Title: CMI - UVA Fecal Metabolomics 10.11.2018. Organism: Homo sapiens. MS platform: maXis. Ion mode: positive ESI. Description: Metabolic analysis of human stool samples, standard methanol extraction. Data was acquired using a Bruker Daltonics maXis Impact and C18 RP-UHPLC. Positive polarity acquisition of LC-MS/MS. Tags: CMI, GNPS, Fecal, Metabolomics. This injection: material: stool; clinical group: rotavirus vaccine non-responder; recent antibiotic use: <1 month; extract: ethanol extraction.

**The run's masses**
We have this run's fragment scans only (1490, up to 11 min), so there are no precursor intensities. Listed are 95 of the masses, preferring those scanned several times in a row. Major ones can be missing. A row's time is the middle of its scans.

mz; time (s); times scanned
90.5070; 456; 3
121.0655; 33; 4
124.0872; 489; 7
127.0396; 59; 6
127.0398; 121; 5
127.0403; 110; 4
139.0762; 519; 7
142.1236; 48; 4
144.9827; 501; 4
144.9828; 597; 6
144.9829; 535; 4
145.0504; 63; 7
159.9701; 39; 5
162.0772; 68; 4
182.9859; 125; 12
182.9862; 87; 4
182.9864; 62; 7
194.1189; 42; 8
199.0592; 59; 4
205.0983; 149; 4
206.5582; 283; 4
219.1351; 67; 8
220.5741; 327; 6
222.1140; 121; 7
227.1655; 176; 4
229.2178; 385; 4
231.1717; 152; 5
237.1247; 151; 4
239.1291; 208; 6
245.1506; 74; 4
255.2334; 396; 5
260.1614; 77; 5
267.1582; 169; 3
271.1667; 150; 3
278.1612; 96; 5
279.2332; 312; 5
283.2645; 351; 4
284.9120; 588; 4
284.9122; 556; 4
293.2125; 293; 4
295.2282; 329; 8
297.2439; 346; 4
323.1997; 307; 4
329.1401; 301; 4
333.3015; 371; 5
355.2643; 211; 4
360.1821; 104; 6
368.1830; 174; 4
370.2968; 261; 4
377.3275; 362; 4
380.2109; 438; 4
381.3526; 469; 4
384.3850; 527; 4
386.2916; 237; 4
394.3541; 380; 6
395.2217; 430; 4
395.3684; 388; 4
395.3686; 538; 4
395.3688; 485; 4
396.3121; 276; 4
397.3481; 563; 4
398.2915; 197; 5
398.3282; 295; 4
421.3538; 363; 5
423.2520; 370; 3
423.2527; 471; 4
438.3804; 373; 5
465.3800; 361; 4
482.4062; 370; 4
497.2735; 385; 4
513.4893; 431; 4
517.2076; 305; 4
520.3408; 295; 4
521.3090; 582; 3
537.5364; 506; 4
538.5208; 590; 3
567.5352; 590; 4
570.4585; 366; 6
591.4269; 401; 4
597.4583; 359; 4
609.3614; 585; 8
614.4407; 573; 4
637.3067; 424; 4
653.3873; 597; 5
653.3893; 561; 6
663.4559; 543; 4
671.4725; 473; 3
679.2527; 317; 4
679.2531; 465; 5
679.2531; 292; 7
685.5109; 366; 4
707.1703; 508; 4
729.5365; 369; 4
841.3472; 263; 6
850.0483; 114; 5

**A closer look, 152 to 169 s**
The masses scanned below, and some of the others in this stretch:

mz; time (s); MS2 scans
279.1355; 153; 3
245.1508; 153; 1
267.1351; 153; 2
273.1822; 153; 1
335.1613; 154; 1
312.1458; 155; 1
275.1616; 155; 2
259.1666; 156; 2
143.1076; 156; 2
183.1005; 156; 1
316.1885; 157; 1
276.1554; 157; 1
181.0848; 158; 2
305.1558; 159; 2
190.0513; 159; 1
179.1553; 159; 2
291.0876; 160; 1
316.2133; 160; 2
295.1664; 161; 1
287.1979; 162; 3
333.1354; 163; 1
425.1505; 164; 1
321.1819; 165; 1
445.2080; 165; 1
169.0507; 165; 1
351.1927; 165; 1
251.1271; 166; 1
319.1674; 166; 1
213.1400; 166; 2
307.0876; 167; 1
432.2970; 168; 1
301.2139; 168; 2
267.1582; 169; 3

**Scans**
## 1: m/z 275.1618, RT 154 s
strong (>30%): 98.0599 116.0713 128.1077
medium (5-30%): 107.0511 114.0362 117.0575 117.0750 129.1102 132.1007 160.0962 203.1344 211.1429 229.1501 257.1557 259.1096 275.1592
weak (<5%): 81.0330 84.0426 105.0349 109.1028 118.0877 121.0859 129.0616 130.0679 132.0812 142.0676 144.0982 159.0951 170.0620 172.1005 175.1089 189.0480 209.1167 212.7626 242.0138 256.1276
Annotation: C12H23N2O5+; most likely C12H22N2O5 as [M+H]+. No structure assigned. Likely class: Carboxylic acids and derivatives.
Assigned peaks: 98.0599 C5H8NO+; 105.0349 C7H5O+; 116.0713 C5H10NO2+; 118.0877 C5H12NO2+; 121.0859 C5H13O3+; 128.1077 C7H14NO+; 132.0812 C9H10N+; 175.1089 C7H15N2O3+; 275.1592 C12H23N2O5+ (precursor)

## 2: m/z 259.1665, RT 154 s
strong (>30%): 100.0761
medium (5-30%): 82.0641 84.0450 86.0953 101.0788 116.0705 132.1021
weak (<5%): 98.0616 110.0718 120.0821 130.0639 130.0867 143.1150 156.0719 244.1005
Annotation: C12H23N2O4+; most likely C12H22N2O4 as [M+H]+. No structure assigned. Likely class: Carboxylic acids and derivatives.
Assigned peaks: 84.0450 C4H6NO+; 100.0761 C5H10NO+; 116.0705 C5H10NO2+; 120.0821 C8H10N+; 132.1021 C6H14NO2+

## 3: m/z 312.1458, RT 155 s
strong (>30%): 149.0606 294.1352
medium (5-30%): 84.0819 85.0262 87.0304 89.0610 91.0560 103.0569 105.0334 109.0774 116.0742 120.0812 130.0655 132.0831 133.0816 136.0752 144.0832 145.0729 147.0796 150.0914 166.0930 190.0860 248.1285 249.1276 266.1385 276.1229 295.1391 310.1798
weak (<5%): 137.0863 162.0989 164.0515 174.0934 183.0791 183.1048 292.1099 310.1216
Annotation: C15H22NO6+; most likely C15H21NO6 as [M+H]+. No structure assigned.
Assigned peaks: 84.0819 C5H10N+; 89.0610 C4H9O2+; 105.0334 C7H5O+; 120.0812 C8H10N+; 130.0655 C9H8N+; 136.0752 C8H10NO+; 149.0606 C9H9O2+; 150.0914 C9H12NO+; 190.0860 C11H12NO2+; 248.1285 C14H18NO3+ (loss of CH2O2 + H2O); 266.1385 C14H20NO4+ (loss of CH2O2); 276.1229 C15H18NO4+ (loss of 2 H2O); 294.1352 C15H20NO5+ (loss of H2O)

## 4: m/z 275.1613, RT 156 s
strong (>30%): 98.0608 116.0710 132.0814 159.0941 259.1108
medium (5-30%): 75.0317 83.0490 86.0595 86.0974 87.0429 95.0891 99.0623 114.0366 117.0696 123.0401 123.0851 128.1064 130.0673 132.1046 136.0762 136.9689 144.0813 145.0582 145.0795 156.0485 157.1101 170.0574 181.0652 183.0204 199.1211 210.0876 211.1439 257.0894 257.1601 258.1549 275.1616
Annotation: Tentative composition C12H23N2O5+.
Assigned peaks: 83.0490 C5H7O+; 86.0595 C4H8NO+; 86.0974 C5H12N+; 98.0608 C5H8NO+; 116.0710 C5H10NO2+; 117.0696 C9H9+; 123.0401 C2H7N2O4+; 132.0814 C9H10N+; 136.0762 C8H10NO+; 144.0813 C10H10N+; 170.0574 C8H10O4+•; 211.1439 C11H19N2O2+ (loss of CH2O2 + H2O); 275.1616 C12H23N2O5+ (precursor)

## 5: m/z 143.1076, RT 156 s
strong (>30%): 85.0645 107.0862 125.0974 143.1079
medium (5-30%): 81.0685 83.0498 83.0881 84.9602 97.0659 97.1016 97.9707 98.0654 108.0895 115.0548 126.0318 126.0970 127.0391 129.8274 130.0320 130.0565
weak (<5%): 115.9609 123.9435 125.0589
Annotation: Ion formula C8H15O2+; adduct and structure open. This scan alone may not settle the call.
Assigned peaks: 83.0498 C5H7O+ (loss of C3H8O); 85.0645 C5H9O+ (loss of C3H6O); 97.0659 C6H9O+ (loss of C2H6O); 97.1016 C7H13+ (loss of CH2O2); 107.0862 C8H11+ (loss of 2 H2O); 125.0974 C8H13O+ (loss of H2O); 143.1079 C8H15O2+ (precursor)

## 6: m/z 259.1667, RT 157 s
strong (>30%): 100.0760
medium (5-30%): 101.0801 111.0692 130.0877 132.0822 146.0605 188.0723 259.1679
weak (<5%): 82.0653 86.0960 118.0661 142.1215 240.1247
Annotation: C12H23N2O4+; most likely C12H22N2O4 as [M+H]+. No structure assigned. Likely class: Carboxylic acids and derivatives. This scan alone may not settle the call.
Assigned peaks: 82.0653 C5H8N+; 100.0760 C5H10NO+; 130.0877 C6H12NO2+; 132.0822 C9H10N+; 146.0605 C9H8NO+; 259.1679 C12H23N2O4+ (precursor)

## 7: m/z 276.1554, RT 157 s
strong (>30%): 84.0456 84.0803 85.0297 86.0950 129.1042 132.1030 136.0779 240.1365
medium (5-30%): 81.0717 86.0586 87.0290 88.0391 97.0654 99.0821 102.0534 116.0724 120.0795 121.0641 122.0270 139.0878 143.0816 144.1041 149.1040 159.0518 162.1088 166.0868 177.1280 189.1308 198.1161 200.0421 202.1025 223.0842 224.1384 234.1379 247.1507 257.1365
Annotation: Fragments with one fitting formula: 143.0816 C6H11N2O2+, 139.0878 C7H11N2O+, 132.1030 C6H14NO2+, 88.0391 C3H6NO2+, 85.0297 C4H5O2+, 84.0803 C5H10N+, 84.0456 C4H6NO+. Formula: undetermined. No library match.

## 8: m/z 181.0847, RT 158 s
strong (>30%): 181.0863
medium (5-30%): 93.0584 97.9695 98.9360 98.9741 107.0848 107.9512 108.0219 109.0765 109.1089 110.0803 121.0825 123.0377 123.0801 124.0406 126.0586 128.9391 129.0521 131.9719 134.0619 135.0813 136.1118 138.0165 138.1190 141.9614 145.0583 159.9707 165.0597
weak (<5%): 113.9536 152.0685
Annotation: Neutral losses: C2H2O3 to 107.0848. Fragments with one fitting formula: 109.0765 C6H9N2+. Formula: undetermined. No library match.

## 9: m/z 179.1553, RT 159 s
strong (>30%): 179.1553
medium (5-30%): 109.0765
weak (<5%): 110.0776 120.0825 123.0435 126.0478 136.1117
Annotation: Tentative composition C11H19N2+. The call may need more than this one scan.
Assigned peaks: 109.0765 C6H9N2+ (loss of C5H10); 179.1553 C11H19N2+ (precursor)

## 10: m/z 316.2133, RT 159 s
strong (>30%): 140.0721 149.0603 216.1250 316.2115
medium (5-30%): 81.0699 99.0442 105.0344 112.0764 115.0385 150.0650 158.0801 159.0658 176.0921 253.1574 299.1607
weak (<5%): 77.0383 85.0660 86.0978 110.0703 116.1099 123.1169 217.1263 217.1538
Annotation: Tentatively COC(=O)CCC(=O)OCCN1C(C)(C)CC(O)CC1(C)C or a related isomer (C16H29NO5, [M+H]+).
Possible structures for C16H29NO5 [M+H]+ (probability): COC(=O)CCC(=O)OCCN1C(C)(C)CC(O)CC1(C)C, p=0.41; C=C(CC(=O)OC)OOCCN1C(C)(C)CC(O)CC1(C)C, p=0.07; COC(=O)CCC(=O)OCCN1C(C)(C)CCC(O)C1(C)C, p=0.05; something else, p=0.47
Assigned peaks: 77.0383 C6H5+; 81.0699 C6H9+; 86.0978 C5H12N+; 99.0442 C5H7O2+; 105.0344 C7H5O+; 112.0764 C6H10NO+; 115.0385 C5H7O3+; 123.1169 C9H15+; 140.0721 C7H10NO2+; 149.0603 C9H9O2+; 159.0658 C7H11O4+; 176.0921 C7H14NO4+; 216.1250 C10H18NO4+; 316.2115 C16H30NO5+ (precursor)

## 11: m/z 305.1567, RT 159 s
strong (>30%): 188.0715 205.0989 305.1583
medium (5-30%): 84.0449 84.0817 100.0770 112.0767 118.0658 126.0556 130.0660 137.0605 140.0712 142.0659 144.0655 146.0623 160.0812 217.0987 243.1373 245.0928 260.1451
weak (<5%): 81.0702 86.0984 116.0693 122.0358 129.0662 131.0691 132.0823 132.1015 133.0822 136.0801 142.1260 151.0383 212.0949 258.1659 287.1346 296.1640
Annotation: Fragments with one fitting formula: 144.0655 C6H10NO3+, 129.0662 C5H9N2O2+, 100.0770 C5H10NO+, 84.0817 C5H10N+, 84.0449 C4H6NO+, 81.0702 C6H9+. Formula: undetermined. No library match.

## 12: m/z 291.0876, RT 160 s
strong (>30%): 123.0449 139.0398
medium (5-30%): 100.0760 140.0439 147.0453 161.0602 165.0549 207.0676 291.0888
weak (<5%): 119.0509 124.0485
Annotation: epicatechin, C15H14O6, [M+H]+, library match (level 2). SMILES Oc1cc(O)c2c(c1)OC(c1ccc(O)c(O)c1)C(O)C2 Alternative with the same formula: 3`,4,4`,5,7-Pentahydroxyflavan (Oc1cc(O)c2c(c1)OC(c1ccc(O)c(O)c1)CC2O). Compound class: Phenylpropanoids and polyketides / Flavonoids.
Assigned peaks: 123.0449 C7H7O2+; 139.0398 C7H7O3+; 147.0453 C9H7O2+; 161.0602 C10H9O2+; 165.0549 C9H9O3+; 291.0888 C15H15O6+ (precursor)

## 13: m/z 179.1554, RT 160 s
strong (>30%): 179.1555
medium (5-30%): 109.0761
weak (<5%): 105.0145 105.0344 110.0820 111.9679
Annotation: Ion formula C11H19N2+; adduct and structure open. This scan alone may not settle the call.
Assigned peaks: 109.0761 C6H9N2+ (loss of C5H10); 179.1555 C11H19N2+ (precursor)

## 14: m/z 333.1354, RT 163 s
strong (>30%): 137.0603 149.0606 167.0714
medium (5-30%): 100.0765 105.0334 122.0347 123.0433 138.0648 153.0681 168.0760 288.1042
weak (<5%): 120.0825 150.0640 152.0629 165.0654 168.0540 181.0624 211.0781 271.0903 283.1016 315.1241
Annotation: Ion formula C18H21O6+; adduct and structure open. This ion alone may not settle the call.
Assigned peaks: 105.0334 C7H5O+; 137.0603 C8H9O2+; 149.0606 C9H9O2+; 167.0714 C9H11O3+

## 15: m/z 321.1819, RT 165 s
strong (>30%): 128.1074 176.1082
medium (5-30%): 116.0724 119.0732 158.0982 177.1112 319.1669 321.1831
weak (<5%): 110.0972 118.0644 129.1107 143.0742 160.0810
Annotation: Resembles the [M+H]+ spectrum of Valylphenylalanine (CC(C)C(N)C(=O)NC(Cc1ccccc1)C(=O)O, m/z 265.1547); the precursor differs by +C3H4O. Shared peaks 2, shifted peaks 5. Formula C17H24N2O4, [M+H]+. The formula is firmer than the structure.
Assigned peaks: 119.0732 C8H9N+•; 128.1074 C7H14NO+; 176.1082 C11H14NO+; 321.1831 C17H25N2O4+ (precursor)

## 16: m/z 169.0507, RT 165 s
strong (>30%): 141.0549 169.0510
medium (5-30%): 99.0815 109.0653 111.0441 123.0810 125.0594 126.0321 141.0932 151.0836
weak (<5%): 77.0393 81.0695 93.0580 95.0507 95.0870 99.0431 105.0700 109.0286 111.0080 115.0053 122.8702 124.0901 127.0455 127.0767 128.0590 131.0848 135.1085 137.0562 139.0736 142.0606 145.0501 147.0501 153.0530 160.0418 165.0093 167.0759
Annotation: Ion formula C8H9O4+; adduct and structure open.
Assigned peaks: 77.0393 C6H5+ (loss of C2H4O4); 81.0695 C6H9+ (loss of C2O4); 109.0286 C6H5O2+ (loss of C2H4O2); 111.0080 C5H3O3+ (loss of C3H6O); 111.0441 C6H7O2+ (loss of C2H2O2); 125.0594 C7H9O2+ (loss of CO2); 126.0321 C6H6O3+•; 141.0549 C7H9O3+ (loss of CO); 169.0510 C8H9O4+ (precursor)

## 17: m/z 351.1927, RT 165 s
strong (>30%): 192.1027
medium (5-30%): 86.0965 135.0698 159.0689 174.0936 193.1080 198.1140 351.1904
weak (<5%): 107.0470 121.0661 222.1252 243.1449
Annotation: Tentative composition C18H27N2O5+.
Assigned peaks: 86.0965 C5H12N+; 192.1027 C11H14NO2+; 198.1140 C10H16NO3+; 351.1904 C18H27N2O5+ (precursor)

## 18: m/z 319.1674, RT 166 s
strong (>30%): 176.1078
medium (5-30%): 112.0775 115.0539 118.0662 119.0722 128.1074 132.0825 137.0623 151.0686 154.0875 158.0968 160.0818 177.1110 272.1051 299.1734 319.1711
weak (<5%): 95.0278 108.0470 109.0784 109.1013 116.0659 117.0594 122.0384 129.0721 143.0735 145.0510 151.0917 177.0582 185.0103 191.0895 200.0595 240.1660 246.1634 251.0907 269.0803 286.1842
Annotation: Tentative composition C17H23N2O4+.
Assigned peaks: 109.1013 C8H13+; 115.0539 C9H7+; 118.0662 C8H8N+; 128.1074 C7H14NO+; 145.0510 C6H9O4+; 154.0875 C8H12NO2+; 158.0968 C11H12N+; 176.1078 C11H14NO+

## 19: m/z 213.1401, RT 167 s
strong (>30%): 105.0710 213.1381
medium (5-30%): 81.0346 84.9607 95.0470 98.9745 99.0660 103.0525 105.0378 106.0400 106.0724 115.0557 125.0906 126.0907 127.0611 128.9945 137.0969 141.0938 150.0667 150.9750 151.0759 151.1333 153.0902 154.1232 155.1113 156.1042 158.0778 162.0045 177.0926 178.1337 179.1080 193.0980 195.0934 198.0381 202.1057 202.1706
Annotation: Ion formula C14H17N2+; adduct and structure open. This scan alone may not settle the call.

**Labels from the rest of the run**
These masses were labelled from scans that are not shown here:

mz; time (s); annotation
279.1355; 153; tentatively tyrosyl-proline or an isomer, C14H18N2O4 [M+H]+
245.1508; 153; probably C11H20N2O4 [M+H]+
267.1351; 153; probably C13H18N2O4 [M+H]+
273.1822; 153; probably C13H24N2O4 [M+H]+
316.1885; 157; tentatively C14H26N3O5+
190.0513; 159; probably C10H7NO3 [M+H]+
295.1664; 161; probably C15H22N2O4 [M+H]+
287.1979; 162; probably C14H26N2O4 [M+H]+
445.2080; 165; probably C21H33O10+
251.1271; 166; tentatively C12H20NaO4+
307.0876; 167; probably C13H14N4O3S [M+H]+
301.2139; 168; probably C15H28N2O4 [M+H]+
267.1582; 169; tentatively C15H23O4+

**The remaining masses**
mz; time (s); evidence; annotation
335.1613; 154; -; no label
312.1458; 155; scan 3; probably C15H21NO6 [M+H]+
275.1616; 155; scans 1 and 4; probably C12H22N2O5 [M+H]+
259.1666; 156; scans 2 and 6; probably C12H22N2O4 [M+H]+
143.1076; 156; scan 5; probably C8H15O2+
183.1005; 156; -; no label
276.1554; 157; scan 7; no label
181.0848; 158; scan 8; no label
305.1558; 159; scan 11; no label
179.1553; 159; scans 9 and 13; tentatively C11H19N2+
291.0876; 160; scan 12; putatively epicatechin or an isomer, C15H14O6 [M+H]+
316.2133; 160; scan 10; tentatively COC(=O)CCC(=O)OCCN1C(C)(C)CC(O)CC1(C)C or an isomer, C16H29NO5 [M+H]+, usually a lab contaminant
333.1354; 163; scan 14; probably C18H21O6+
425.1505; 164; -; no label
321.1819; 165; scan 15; probably C17H24N2O4 [M+H]+
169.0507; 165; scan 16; C8H9O4+
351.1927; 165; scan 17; tentatively C18H27N2O5+
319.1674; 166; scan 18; tentatively C17H23N2O4+
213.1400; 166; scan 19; probably C14H17N2+
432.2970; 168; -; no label